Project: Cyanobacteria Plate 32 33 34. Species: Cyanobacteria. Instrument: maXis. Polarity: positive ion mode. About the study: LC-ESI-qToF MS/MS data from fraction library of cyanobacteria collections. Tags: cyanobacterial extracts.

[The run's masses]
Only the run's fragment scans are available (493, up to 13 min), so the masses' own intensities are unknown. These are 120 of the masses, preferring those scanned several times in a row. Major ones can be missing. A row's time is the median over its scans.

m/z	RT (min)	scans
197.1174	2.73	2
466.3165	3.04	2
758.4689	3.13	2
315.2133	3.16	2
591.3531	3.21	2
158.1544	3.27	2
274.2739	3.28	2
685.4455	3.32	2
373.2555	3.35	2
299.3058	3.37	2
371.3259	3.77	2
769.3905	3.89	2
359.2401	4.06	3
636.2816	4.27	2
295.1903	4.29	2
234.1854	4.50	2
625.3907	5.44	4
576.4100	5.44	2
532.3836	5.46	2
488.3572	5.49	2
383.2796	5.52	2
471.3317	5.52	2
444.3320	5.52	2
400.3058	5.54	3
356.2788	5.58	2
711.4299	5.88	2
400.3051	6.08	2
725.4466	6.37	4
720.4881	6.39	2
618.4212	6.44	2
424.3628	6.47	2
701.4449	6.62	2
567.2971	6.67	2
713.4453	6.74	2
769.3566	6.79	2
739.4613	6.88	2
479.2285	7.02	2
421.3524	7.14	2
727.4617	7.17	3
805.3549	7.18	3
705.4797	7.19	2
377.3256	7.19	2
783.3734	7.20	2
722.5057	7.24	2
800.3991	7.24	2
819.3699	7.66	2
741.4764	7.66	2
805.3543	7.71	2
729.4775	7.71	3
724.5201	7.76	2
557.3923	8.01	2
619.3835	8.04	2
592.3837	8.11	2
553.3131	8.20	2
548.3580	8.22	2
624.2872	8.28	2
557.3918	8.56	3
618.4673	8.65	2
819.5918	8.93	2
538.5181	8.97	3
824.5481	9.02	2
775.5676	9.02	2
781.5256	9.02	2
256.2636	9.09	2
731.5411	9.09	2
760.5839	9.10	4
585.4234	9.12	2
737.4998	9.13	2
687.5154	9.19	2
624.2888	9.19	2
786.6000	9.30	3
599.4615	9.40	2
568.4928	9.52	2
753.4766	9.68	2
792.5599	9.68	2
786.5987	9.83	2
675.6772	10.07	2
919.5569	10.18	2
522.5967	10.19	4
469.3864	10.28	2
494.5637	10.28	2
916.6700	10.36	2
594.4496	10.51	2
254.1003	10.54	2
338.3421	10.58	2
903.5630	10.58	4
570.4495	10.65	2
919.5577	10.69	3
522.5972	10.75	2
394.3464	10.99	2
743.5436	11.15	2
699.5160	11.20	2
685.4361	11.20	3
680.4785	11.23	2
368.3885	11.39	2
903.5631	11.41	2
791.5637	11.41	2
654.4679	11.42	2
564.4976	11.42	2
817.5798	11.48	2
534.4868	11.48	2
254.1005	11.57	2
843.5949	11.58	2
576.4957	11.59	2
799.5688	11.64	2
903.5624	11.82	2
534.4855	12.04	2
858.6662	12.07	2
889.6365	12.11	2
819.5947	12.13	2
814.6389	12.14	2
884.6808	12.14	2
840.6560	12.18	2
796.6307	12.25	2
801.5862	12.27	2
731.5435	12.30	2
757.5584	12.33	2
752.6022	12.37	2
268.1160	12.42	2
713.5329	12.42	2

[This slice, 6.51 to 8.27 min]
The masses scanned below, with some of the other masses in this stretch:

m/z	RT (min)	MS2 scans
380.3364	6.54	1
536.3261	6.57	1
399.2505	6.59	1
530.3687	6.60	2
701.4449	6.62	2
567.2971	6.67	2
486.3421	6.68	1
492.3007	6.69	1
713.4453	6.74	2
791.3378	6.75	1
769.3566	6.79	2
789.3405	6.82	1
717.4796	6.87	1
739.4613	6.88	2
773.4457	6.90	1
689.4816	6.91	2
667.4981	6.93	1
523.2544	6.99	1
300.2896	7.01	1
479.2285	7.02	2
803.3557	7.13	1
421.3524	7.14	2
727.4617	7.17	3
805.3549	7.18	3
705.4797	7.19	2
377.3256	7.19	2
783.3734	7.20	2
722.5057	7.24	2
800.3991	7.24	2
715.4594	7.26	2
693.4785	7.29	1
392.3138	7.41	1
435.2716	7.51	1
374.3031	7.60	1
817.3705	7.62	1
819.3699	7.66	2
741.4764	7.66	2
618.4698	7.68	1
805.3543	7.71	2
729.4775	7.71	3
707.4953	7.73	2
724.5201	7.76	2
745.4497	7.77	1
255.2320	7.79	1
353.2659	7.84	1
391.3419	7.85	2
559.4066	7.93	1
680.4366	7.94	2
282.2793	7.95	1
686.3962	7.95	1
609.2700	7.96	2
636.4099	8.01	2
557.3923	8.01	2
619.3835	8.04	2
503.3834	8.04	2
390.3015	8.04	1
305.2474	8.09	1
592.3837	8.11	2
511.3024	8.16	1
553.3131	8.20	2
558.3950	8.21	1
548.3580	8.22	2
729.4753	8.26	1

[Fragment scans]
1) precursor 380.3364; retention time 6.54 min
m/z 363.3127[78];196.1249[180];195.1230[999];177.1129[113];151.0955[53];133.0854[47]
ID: Likely 3,6,9,12-Tetraoxatetracosan-1-ol, CCCCCCCCCCCCOCCOCCOCCOCCO or a close isomer (C20H42O5, [M+NH4]+). Confidence 0.76.
Annotated peaks:
  m/z 363.3127 C20H43O5+ loss of NH3
  m/z 195.1230 C8H19O5+
  m/z 151.0955 C6H15O4+

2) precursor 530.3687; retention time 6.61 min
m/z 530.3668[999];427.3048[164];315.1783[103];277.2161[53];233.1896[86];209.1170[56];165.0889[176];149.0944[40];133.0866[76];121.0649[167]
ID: Small ions: 133.0866 C6H13O3+. Possible markers: 133.0866 (polyethylene glycol unit).

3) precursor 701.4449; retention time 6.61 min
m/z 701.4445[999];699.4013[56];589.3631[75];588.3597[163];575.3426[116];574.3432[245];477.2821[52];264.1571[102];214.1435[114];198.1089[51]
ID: Likely formula C36H62N4O8 ([M+Na]+, ion C36H62N4NaO8+). Confidence 0.74.
Candidates for C36H62N4O8 [M+Na]+, with the chance of each:
  0.36 Veraguamide J, CCCCCC1OC(=O)C(C(C)C)N(C)C(=O)C2CCCN2C(=O)C(C(C)C)OC(=O)C(C(C)C)N(C)C(=O)C(C(C)C)NC(=O)C1C
  0.64 something else
Annotated peaks:
  m/z 701.4445 C36H62N4NaO8+ precursor
  m/z 588.3597 C30H51N3NaO7+
  m/z 574.3432 C29H49N3NaO7+
  m/z 264.1571 C13H23NNaO3+
  m/z 214.1435 C11H20NO3+

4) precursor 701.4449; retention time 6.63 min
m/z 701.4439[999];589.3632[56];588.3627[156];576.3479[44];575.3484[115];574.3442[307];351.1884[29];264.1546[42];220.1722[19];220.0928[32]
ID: Likely formula C36H62N4O8 ([M+Na]+, ion C36H62N4NaO8+). Confidence 0.73.
Candidates for C36H62N4O8 [M+Na]+, with the chance of each:
  0.36 Veraguamide J, CCCCCC1OC(=O)C(C(C)C)N(C)C(=O)C2CCCN2C(=O)C(C(C)C)OC(=O)C(C(C)C)N(C)C(=O)C(C(C)C)NC(=O)C1C
  0.64 something else
Annotated peaks:
  m/z 701.4439 C36H62N4NaO8+ precursor
  m/z 574.3442 C29H49N3NaO7+
  m/z 264.1546 C10H22N3O5+

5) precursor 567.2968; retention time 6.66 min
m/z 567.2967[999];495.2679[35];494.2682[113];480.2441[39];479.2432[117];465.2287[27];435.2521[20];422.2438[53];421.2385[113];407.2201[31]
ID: Likely formula C34H38N4O4 ([M+H]+, ion C34H39N4O4+). Confidence 0.87.
Annotated peaks:
  m/z 567.2967 C34H39N4O4+ precursor
  m/z 494.2682 C33H36NO3+ loss of CH3N3O
  m/z 479.2432 C30H31N4O2+ loss of C4H8O2
  m/z 465.2287 C29H29N4O2+
  m/z 421.2385 C28H29N4+

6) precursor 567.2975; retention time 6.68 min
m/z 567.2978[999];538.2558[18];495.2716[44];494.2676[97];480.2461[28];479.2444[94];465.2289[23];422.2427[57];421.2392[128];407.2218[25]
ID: Likely formula C34H38N4O4 ([M+H]+, ion C34H39N4O4+). Confidence 0.87.
Annotated peaks:
  m/z 567.2978 C34H39N4O4+ precursor
  m/z 538.2558 C32H34N4O4+•
  m/z 494.2676 C33H36NO3+ loss of CH3N3O
  m/z 479.2444 C30H31N4O2+ loss of C4H8O2
  m/z 465.2289 C29H29N4O2+
  m/z 421.2392 C28H29N4+

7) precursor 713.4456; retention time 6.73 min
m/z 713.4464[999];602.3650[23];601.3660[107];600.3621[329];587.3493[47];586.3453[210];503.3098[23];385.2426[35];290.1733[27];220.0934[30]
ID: Likely formula C37H62N4O8 ([M+Na]+, ion C37H62N4NaO8+). This scan alone may not settle the call. Confidence 0.89.

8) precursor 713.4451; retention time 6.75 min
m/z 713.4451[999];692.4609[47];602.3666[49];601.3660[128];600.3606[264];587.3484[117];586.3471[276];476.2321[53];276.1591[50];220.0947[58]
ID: Likely formula C37H62N4O8 ([M+Na]+, ion C37H62N4NaO8+). This scan alone may not settle the call. Confidence 0.88.
Annotated peaks:
  m/z 713.4451 C37H62N4NaO8+ precursor
  m/z 276.1591 C16H22NO3+
  m/z 220.0947 C10H15NNaO3+

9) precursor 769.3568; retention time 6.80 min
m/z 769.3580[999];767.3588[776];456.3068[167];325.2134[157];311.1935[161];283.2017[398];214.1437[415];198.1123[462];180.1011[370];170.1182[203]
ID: Small ions: 170.1182 C9H16NO2+.

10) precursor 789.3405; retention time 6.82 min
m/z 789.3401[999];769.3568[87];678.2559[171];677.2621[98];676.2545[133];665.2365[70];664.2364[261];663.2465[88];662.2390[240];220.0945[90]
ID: Tentative composition C37H59BrN4NaO8+. Another ion of the same compound would help confirm this. Confidence 0.69.
Annotated peaks:
  m/z 789.3401 C37H59BrN4NaO8+ precursor
  m/z 677.2621 C33H51BrNaO8+
  m/z 665.2365 C30H47BrN2NaO8+
  m/z 663.2465 C32H49BrNaO8+
  m/z 220.0945 C10H15NNaO3+

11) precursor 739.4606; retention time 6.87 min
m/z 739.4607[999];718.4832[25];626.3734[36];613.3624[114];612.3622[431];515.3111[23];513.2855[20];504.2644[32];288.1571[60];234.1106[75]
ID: Tentatively Veraguamide E, C#CCCCC1OC(=O)C(C(C)C)N(C)C(=O)C2CCCN2C(=O)C(C(C)CC)OC(=O)C(C(C)CC)N(C)C(=O)C(C(C)CC)NC(=O)C1C or a related isomer (C39H64N4O8, [M+Na]+). Confidence 0.52. Likely class: Peptidomimetics.
Annotated peaks:
  m/z 739.4607 C39H64N4NaO8+ precursor
  m/z 626.3734 C33H53N3NaO7+
  m/z 504.2644 C24H39N3NaO7+
  m/z 234.1106 C11H17NNaO3+

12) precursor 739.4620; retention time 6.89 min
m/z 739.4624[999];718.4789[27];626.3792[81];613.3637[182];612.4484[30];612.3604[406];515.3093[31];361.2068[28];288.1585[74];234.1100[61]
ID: Tentatively Veraguamide E, C#CCCCC1OC(=O)C(C(C)C)N(C)C(=O)C2CCCN2C(=O)C(C(C)CC)OC(=O)C(C(C)CC)N(C)C(=O)C(C(C)CC)NC(=O)C1C or a related isomer (C39H64N4O8, [M+Na]+). Confidence 0.52.
Annotated peaks:
  m/z 739.4624 C39H64N4NaO8+ precursor
  m/z 234.1100 C11H17NNaO3+

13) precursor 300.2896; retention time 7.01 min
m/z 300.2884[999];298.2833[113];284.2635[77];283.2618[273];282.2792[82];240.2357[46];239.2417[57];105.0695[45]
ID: Tentatively Palmitoylethanolamide, CCCCCCCCCCCCCCCC(=O)NCCO or a related isomer (C18H37NO2, [M+H]+). This scan alone may not settle the call. Confidence 0.64.
Candidates for C18H37NO2 [M+H]+, with the chance of each:
  0.31 Palmitoylethanolamide, CCCCCCCCCCCCCCCC(=O)NCCO
  0.69 something else
Annotated peaks:
  m/z 283.2618 C18H35O2+ loss of NH3
  m/z 282.2792 C18H36NO+ loss of H2O
  m/z 105.0695 C8H9+

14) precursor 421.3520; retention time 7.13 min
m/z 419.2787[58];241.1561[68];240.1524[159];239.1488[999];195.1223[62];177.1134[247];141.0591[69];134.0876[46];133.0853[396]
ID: Likely formula C23H48O6 ([M+H]+, ion C23H49O6+). Confidence 0.92.
Candidates for C23H48O6 [M+H]+, with the chance of each:
  0.46 2-[2-[2-[2-(2-tridecoxyethoxy)ethoxy]ethoxy]ethoxy]ethanol, CCCCCCCCCCCCCOCCOCCOCCOCCOCCO
  0.04 CC(C)CC(C)CC(C)CC(C)COCCOCCOCCOCCOCCO
  0.03 CC(C)CC(C)CCCC(C)CCOCCOCCOCCOCCOCCO
  0.47 something else
Annotated peaks:
  m/z 239.1488 C10H23O6+
  m/z 195.1223 C8H19O5+

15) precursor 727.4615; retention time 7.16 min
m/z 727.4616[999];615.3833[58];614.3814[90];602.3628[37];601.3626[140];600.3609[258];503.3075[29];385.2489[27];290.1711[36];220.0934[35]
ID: Tentative composition C38H64N4NaO8+. Confidence 0.51.
Annotated peaks:
  m/z 727.4616 C38H64N4NaO8+ precursor
  m/z 615.3833 C34H56NaO8+

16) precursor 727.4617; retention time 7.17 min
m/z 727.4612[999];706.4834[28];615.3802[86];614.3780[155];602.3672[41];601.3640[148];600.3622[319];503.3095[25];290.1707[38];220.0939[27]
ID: Tentative composition C38H64N4NaO8+. Confidence 0.51.

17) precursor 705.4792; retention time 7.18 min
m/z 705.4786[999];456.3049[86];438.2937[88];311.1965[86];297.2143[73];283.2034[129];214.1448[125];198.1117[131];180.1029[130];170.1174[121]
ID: Likely formula C38H64N4O8 ([M+H]+, ion C38H65N4O8+). Confidence 0.96.
Annotated peaks:
  m/z 705.4786 C38H65N4O8+ precursor
  m/z 456.3049 C23H42N3O6+
  m/z 311.1965 C16H27N2O4+
  m/z 297.2143 C11H29N4O5+
  m/z 214.1448 C11H20NO3+
  m/z 198.1117 C10H16NO3+
  m/z 180.1029 C10H14NO2+
  m/z 170.1174 C9H16NO2+

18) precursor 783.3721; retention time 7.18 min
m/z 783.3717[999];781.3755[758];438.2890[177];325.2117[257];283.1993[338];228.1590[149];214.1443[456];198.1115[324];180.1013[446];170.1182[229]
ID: Small ions: 170.1182 C9H16NO2+.

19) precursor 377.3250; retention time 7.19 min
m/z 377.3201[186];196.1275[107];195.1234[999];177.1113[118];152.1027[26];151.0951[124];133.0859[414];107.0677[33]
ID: Tentatively 2-[2-[2-(2-tridecoxyethoxy)ethoxy]ethoxy]ethanol, CCCCCCCCCCCCCOCCOCCOCCOCCO or a related isomer (C21H44O5, [M+H]+). Confidence 0.57.
Annotated peaks:
  m/z 195.1234 C8H19O5+

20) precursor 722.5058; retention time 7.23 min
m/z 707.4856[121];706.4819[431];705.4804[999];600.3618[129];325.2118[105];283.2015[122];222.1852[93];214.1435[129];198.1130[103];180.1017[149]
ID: Elutes with scan 17, and the two masses fit one molecule, C38H64N4O8, as [M+H]+ there and [M+NH4]+ here. That would make the ion C38H68N5O8+.
Annotated peaks:
  m/z 705.4804 C38H65N4O8+ loss of NH3
  m/z 325.2118 C17H29N2O4+
  m/z 283.2015 C15H27N2O3+
  m/z 222.1852 C14H24NO+
  m/z 214.1435 C11H20NO3+
  m/z 198.1130 C10H16NO3+
  m/z 180.1017 C10H14NO2+

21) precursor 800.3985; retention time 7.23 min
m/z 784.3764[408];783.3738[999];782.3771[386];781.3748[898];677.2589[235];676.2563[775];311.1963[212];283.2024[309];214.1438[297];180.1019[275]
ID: Precursor loses NH3 to 783.3738.

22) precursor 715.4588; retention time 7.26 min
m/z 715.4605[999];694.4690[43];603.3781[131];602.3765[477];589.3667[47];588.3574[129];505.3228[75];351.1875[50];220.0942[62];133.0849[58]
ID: Likely formula C37H64N4O8 ([M+Na]+, ion C37H64N4NaO8+). Confidence 0.77.
Candidates for C37H64N4O8 [M+Na]+, with the chance of each:
  0.48 Veraguamide I, (rel)-, CCCCCC1OC(=O)C(C(C)C)N(C)C(=O)C2CCCN2C(=O)C(C(C)CC)OC(=O)C(C(C)C)N(C)C(=O)C(C(C)C)N=C(O)C1C
  0.04 CCCCCCC1OC(=O)C(C(C)C)N(C)C(=O)C2CCCN2C(=O)C(C(C)C)OC(=O)C(C(C)C)N(C)C(=O)C(C(C)C)NC(=O)C1C (in silico)
  0.48 something else
Annotated peaks:
  m/z 715.4605 C37H64N4NaO8+ precursor
  m/z 589.3667 C32H54NaO8+

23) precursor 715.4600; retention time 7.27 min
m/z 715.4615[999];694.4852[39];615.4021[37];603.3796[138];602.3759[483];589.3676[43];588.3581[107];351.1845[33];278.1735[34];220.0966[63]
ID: Likely formula C37H64N4O8 ([M+Na]+, ion C37H64N4NaO8+). Confidence 0.78.
Candidates for C37H64N4O8 [M+Na]+, with the chance of each:
  0.48 Veraguamide I, (rel)-, CCCCCC1OC(=O)C(C(C)C)N(C)C(=O)C2CCCN2C(=O)C(C(C)CC)OC(=O)C(C(C)C)N(C)C(=O)C(C(C)C)N=C(O)C1C
  0.04 CCCCCCC1OC(=O)C(C(C)C)N(C)C(=O)C2CCCN2C(=O)C(C(C)C)OC(=O)C(C(C)C)N(C)C(=O)C(C(C)C)NC(=O)C1C (in silico)
  0.48 something else
Annotated peaks:
  m/z 715.4615 C37H64N4NaO8+ precursor
  m/z 615.4021 C35H55N2O7+
  m/z 589.3676 C32H54NaO8+
  m/z 588.3581 C30H51N3NaO7+
  m/z 220.0966 C12H14NO3+

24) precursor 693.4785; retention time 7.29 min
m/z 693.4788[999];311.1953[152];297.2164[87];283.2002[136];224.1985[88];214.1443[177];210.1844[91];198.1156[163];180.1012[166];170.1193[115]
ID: Appears at about the same time as scan 22, and together they fit one molecule, C37H64N4O8, as [M+Na]+ there and [M+H]+ here. Tentatively Veraguamide I, (rel)-, CCCCCC1OC(=O)C(C(C)C)N(C)C(=O)C2CCCN2C(=O)C(C(C)CC)OC(=O)C(C(C)C)N(C)C(=O)C(C(C)C)N=C(O)C1C or a related isomer (C37H64N4O8, [M+H]+). This scan alone may not settle the call. Confidence 0.57.
Annotated peaks:
  m/z 693.4788 C37H65N4O8+ precursor
  m/z 311.1953 C16H27N2O4+
  m/z 297.2164 C16H29N2O3+
  m/z 283.2002 C15H27N2O3+
  m/z 214.1443 C11H20NO3+
  m/z 210.1844 C13H24NO+
  m/z 198.1156 C13H14N2+•
  m/z 180.1012 C10H14NO2+

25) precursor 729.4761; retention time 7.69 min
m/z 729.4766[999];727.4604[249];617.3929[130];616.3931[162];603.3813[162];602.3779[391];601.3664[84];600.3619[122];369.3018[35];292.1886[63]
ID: Likely formula C38H66N4O8 ([M+Na]+, ion C38H66N4NaO8+). This scan alone may not settle the call. Confidence 0.87.
Annotated peaks:
  m/z 729.4766 C38H66N4NaO8+ precursor
  m/z 601.3664 C31H52N3NaO7+•

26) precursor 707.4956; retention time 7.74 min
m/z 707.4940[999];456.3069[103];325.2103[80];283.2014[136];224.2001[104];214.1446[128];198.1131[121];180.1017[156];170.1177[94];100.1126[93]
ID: Elutes with scan 25, and together they fit one molecule, C38H66N4O8, as [M+Na]+ there and [M+H]+ here. The ion is then C38H67N4O8+.
Annotated peaks:
  m/z 707.4940 C38H67N4O8+ precursor
  m/z 456.3069 C23H42N3O6+
  m/z 325.2103 C17H29N2O4+
  m/z 283.2014 C15H27N2O3+
  m/z 224.2001 C14H26NO+
  m/z 214.1446 C11H20NO3+
  m/z 198.1131 C10H16NO3+
  m/z 180.1017 C10H14NO2+
  m/z 170.1177 C9H16NO2+
  m/z 100.1126 C6H14N+

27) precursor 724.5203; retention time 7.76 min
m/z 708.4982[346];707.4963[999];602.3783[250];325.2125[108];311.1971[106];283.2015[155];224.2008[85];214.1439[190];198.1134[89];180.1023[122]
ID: Elutes with scan 25, and the two masses fit one molecule, C38H66N4O8, as [M+Na]+ there and [M+NH4]+ here. That would make the ion C38H70N5O8+.
Annotated peaks:
  m/z 707.4963 C38H67N4O8+ loss of NH3
  m/z 325.2125 C17H29N2O4+
  m/z 311.1971 C16H27N2O4+
  m/z 283.2015 C15H27N2O3+
  m/z 224.2008 C14H26NO+
  m/z 214.1439 C11H20NO3+
  m/z 198.1134 C10H16NO3+
  m/z 180.1023 C10H14NO2+

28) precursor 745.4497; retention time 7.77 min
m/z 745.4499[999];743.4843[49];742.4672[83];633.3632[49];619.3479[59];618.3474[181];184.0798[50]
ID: Comes out with scan 25, and the two masses fit one molecule, C38H66N4O8, as [M+Na]+ there and [M+K]+ here. That would make the ion C38H66KN4O8+.
Annotated peaks:
  m/z 745.4499 C38H66KN4O8+ precursor
  m/z 618.3474 C31H53KN3O7+

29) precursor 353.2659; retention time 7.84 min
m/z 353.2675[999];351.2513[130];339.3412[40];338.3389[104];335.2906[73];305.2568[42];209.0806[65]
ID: Tentative composition C19H38NaO4+. This scan alone may not settle the call.

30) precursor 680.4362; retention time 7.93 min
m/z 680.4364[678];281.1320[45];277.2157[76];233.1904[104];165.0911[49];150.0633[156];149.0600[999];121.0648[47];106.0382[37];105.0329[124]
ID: Tentatively CCCCCCCCc1ccc(OCCOCCOCCOCCOCCOCCOCCOCCOC(=O)c2ccccc2)cc1 (C37H58O10, [M+NH4]+). Confidence 0.67.
Candidates for C37H58O10 [M+NH4]+, with the chance of each:
  0.67 CCCCCCCCc1ccc(OCCOCCOCCOCCOCCOCCOCCOCCOC(=O)c2ccccc2)cc1
  0.33 something else
Annotated peaks:
  m/z 680.4364 C37H62NO10+ precursor
  m/z 281.1320 C22H17+
  m/z 277.2157 C18H29O2+
  m/z 233.1904 C16H25O+
  m/z 165.0911 C10H13O2+
  m/z 149.0600 C9H9O2+
  m/z 121.0648 C8H9O+
  m/z 105.0329 C7H5O+

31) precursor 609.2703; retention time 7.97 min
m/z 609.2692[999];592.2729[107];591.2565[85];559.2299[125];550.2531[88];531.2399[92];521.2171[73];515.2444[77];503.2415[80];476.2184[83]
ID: Tentative composition C35H37N4O6+. Confidence 0.59.
Annotated peaks:
  m/z 609.2692 C35H37N4O6+ precursor
  m/z 591.2565 C35H35N4O5+ loss of H2O
  m/z 559.2299 C34H31N4O4+
  m/z 531.2399 C33H31N4O3+ loss of C2H6O3
  m/z 521.2171 C31H29N4O4+ loss of C4H8O2
  m/z 476.2184 C27H30N3O5+

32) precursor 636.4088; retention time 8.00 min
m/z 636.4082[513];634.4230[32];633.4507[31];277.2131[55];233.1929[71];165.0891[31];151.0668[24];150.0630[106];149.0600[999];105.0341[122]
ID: Likely formula C35H54O9 ([M+NH4]+, ion C35H58NO9+). Confidence 0.89. Likely class: Benzene and substituted derivatives.
Candidates for C35H54O9 [M+NH4]+, with the chance of each:
  0.17 CC(C)(C)CC(C)(C)c1ccc(OCCOCCOCCOCCOCCOCCOCCOC(=O)c2ccccc2)cc1 (in silico)
  0.04 CCCCCCCCc1ccc(OCCOCCOCCOCCOCCOCCOCCOC(=O)c2ccccc2)cc1
  0.79 something else
Annotated peaks:
  m/z 636.4082 C35H58NO9+ precursor
  m/z 149.0600 C9H9O2+
  m/z 105.0341 C7H5O+

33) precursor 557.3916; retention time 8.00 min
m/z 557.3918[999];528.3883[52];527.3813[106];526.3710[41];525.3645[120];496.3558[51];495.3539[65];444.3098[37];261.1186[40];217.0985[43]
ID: Likely formula C31H54N2O5 ([M+Na]+, ion C31H54N2NaO5+). Confidence 0.96.
Candidates for C31H54N2O5 [M+Na]+, with the chance of each:
  0.33 CCCCCCCCCC(C)=CC(CC=CCCC(=O)N(C)C(COC)C(=O)N1CCCC1C(C)=O)OC
  0.67 something else
Annotated peaks:
  m/z 557.3918 C31H54N2NaO5+ precursor
  m/z 528.3883 C30H53N2NaO4+•
  m/z 527.3813 C30H52N2NaO4+ loss of CH2O
  m/z 526.3710 C30H51N2NaO4+•
  m/z 525.3645 C30H50N2NaO4+ loss of CH4O
  m/z 495.3539 C29H48N2NaO3+ loss of C2H6O2

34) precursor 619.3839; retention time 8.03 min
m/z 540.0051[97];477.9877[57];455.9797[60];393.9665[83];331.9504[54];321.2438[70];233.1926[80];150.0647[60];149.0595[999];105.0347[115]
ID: Appears at about the same time as scan 32, and together they fit one molecule, C35H54O9, as [M+NH4]+ there and [M+H]+ here. So this ion is probably C35H55O9+.
Annotated peaks:
  m/z 321.2438 C20H33O3+
  m/z 149.0595 C9H9O2+

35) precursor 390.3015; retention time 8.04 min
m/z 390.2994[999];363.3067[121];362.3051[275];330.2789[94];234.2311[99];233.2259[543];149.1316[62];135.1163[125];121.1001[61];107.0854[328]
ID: Tentative composition C24H40NO3+. This scan alone may not settle the call. Confidence 0.72.
Annotated peaks:
  m/z 390.2994 C24H40NO3+ precursor
  m/z 362.3051 C23H40NO2+ loss of CO
  m/z 330.2789 C22H36NO+ loss of C2H4O2
  m/z 233.2259 C17H29+
  m/z 149.1316 C11H17+
  m/z 135.1163 C10H15+
  m/z 121.1001 C9H13+
  m/z 107.0854 C8H11+

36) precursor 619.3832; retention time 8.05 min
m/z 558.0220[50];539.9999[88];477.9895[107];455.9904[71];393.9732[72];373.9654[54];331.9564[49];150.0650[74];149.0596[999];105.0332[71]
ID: Comes out with scan 32, and together they fit one molecule, C35H54O9, as [M+NH4]+ there and [M+H]+ here. That would make the ion C35H55O9+.
Annotated peaks:
  m/z 149.0596 C9H9O2+
  m/z 105.0332 C7H5O+

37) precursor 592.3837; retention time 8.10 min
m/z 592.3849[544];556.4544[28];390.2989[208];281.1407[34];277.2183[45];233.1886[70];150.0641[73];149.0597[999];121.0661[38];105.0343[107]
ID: Composition C33H54NO8+; not identified further. Confidence 1.00.
Annotated peaks:
  m/z 592.3849 C33H54NO8+ precursor
  m/z 390.2989 C24H40NO3+
  m/z 233.1886 C16H25O+
  m/z 149.0597 C9H9O2+
  m/z 105.0343 C7H5O+

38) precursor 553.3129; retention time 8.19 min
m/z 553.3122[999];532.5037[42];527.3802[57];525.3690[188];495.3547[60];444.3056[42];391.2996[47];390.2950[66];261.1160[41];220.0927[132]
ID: Composition C31H46NaO7+; not identified further. Another ion of the same compound would help confirm this.

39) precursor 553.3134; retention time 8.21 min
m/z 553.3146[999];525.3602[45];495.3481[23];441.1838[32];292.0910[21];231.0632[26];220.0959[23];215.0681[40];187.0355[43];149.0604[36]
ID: Composition C31H46NaO7+; not identified further. Another ion of the same compound would help confirm this.

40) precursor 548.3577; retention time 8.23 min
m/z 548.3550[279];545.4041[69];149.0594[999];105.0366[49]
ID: Tentative composition C31H50NO7+. Confidence 0.54.
Candidates for C31H46O7 [M+NH4]+, with the chance of each:
  0.13 CCCCCCCCc1ccc(OCCOCCOCCOCCOCCOC(=O)c2ccccc2)cc1
  0.87 something else
Annotated peaks:
  m/z 548.3550 C31H50NO7+ precursor
  m/z 149.0594 C9H9O2+

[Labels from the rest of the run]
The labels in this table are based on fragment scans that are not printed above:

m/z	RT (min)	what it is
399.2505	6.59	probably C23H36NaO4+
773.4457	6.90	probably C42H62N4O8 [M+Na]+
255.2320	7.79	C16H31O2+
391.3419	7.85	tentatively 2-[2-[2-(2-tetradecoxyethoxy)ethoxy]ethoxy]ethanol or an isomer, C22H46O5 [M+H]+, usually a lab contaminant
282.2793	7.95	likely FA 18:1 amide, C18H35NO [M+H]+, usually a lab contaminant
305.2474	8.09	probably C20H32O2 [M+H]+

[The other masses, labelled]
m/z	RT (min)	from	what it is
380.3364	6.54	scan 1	likely 3,6,9,12-Tetraoxatetracosan-1-ol or an isomer, C20H42O5 [M+NH4]+, usually a lab contaminant
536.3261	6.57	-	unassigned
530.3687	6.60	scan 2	unassigned
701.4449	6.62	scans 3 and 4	probably C36H62N4O8 [M+Na]+
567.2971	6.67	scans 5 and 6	probably C34H38N4O4 [M+H]+
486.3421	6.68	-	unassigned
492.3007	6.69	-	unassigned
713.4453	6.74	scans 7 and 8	probably C37H62N4O8 [M+Na]+
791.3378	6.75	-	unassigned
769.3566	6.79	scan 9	unassigned
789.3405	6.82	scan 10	tentatively C37H59BrN4NaO8+
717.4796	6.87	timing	probably [M+H]+ of the molecule that gives 739.4613 (tentatively Veraguamide E or an isomer)
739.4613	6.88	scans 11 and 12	tentatively Veraguamide E or an isomer, C39H64N4O8 [M+Na]+
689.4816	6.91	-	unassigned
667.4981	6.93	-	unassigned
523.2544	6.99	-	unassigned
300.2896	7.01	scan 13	tentatively Palmitoylethanolamide or an isomer, C18H37NO2 [M+H]+
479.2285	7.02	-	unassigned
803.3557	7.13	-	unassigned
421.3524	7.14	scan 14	probably C23H48O6 [M+H]+
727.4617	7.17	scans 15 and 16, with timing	probably [M+Na]+ of the molecule that gives 705.4797 (C38H64N4O8)
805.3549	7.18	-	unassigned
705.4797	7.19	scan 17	probably C38H64N4O8 [M+H]+
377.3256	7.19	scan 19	tentatively 2-[2-[2-(2-tridecoxyethoxy)ethoxy]ethoxy]ethanol or an isomer, C21H44O5 [M+H]+, usually a lab contaminant
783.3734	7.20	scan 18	unassigned
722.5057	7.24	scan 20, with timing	probably [M+NH4]+ of the molecule that gives 705.4797 (C38H64N4O8)
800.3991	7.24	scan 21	unassigned
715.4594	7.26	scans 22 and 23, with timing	probably [M+Na]+ of the molecule that gives 693.4785 (tentatively Veraguamide I, (rel)- or an isomer)
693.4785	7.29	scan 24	tentatively Veraguamide I, (rel)- or an isomer, C37H64N4O8 [M+H]+
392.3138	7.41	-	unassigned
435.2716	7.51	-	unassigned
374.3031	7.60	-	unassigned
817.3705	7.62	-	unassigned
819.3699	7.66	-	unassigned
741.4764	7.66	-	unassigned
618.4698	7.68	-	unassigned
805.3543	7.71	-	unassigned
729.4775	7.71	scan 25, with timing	probably [M+Na]+ of the molecule that gives 707.4953 (C38H66N4O8)
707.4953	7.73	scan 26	probably C38H66N4O8 [M+H]+
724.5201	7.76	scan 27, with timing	probably [M+NH4]+ of the molecule that gives 707.4953 (C38H66N4O8)
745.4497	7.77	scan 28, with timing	probably [M+K]+ of the molecule that gives 707.4953 (C38H66N4O8)
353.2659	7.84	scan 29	tentatively C19H38NaO4+
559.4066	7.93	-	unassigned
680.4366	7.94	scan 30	tentatively CCCCCCCCc1ccc(OCCOCCOCCOCCOCCOCCOCCOCCOC(=O)c2ccccc2)cc1, C37H58O10 [M+NH4]+, usually a lab contaminant
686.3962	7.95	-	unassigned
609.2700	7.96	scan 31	tentatively C35H37N4O6+
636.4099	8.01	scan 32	probably C35H54O9 [M+NH4]+
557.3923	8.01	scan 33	probably C31H54N2O5 [M+Na]+
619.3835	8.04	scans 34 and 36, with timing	probably [M+H]+ of the molecule that gives 636.4099 (C35H54O9)
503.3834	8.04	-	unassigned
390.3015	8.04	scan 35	tentatively C24H40NO3+
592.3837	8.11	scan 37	C33H54NO8+
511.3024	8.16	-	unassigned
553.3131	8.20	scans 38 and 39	probably C31H46NaO7+
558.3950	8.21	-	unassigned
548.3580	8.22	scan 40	tentatively C31H50NO7+
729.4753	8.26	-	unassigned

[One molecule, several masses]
- At 6.88 min, 2 masses probably come from one molecule, tentatively Veraguamide E or an isomer (C39H64N4O8): 739.4613 [M+Na]+ and 717.4796 [M+H]+.
- At 7.19 min, 3 masses probably come from one molecule, C38H64N4O8: 705.4797 [M+H]+, 727.4617 [M+Na]+ and 722.5057 [M+NH4]+.
- At 7.29 min, 2 masses probably come from one molecule, tentatively Veraguamide I, (rel)- or an isomer (C37H64N4O8): 693.4785 [M+H]+ and 715.4594 [M+Na]+.
- At 7.73 min, 4 masses probably come from one molecule, C38H66N4O8: 707.4953 [M+H]+, 729.4775 [M+Na]+, 724.5201 [M+NH4]+ and 745.4497 [M+K]+.
- At 8.01 min, 2 masses probably come from one molecule, C35H54O9: 636.4099 [M+NH4]+ and 619.3835 [M+H]+.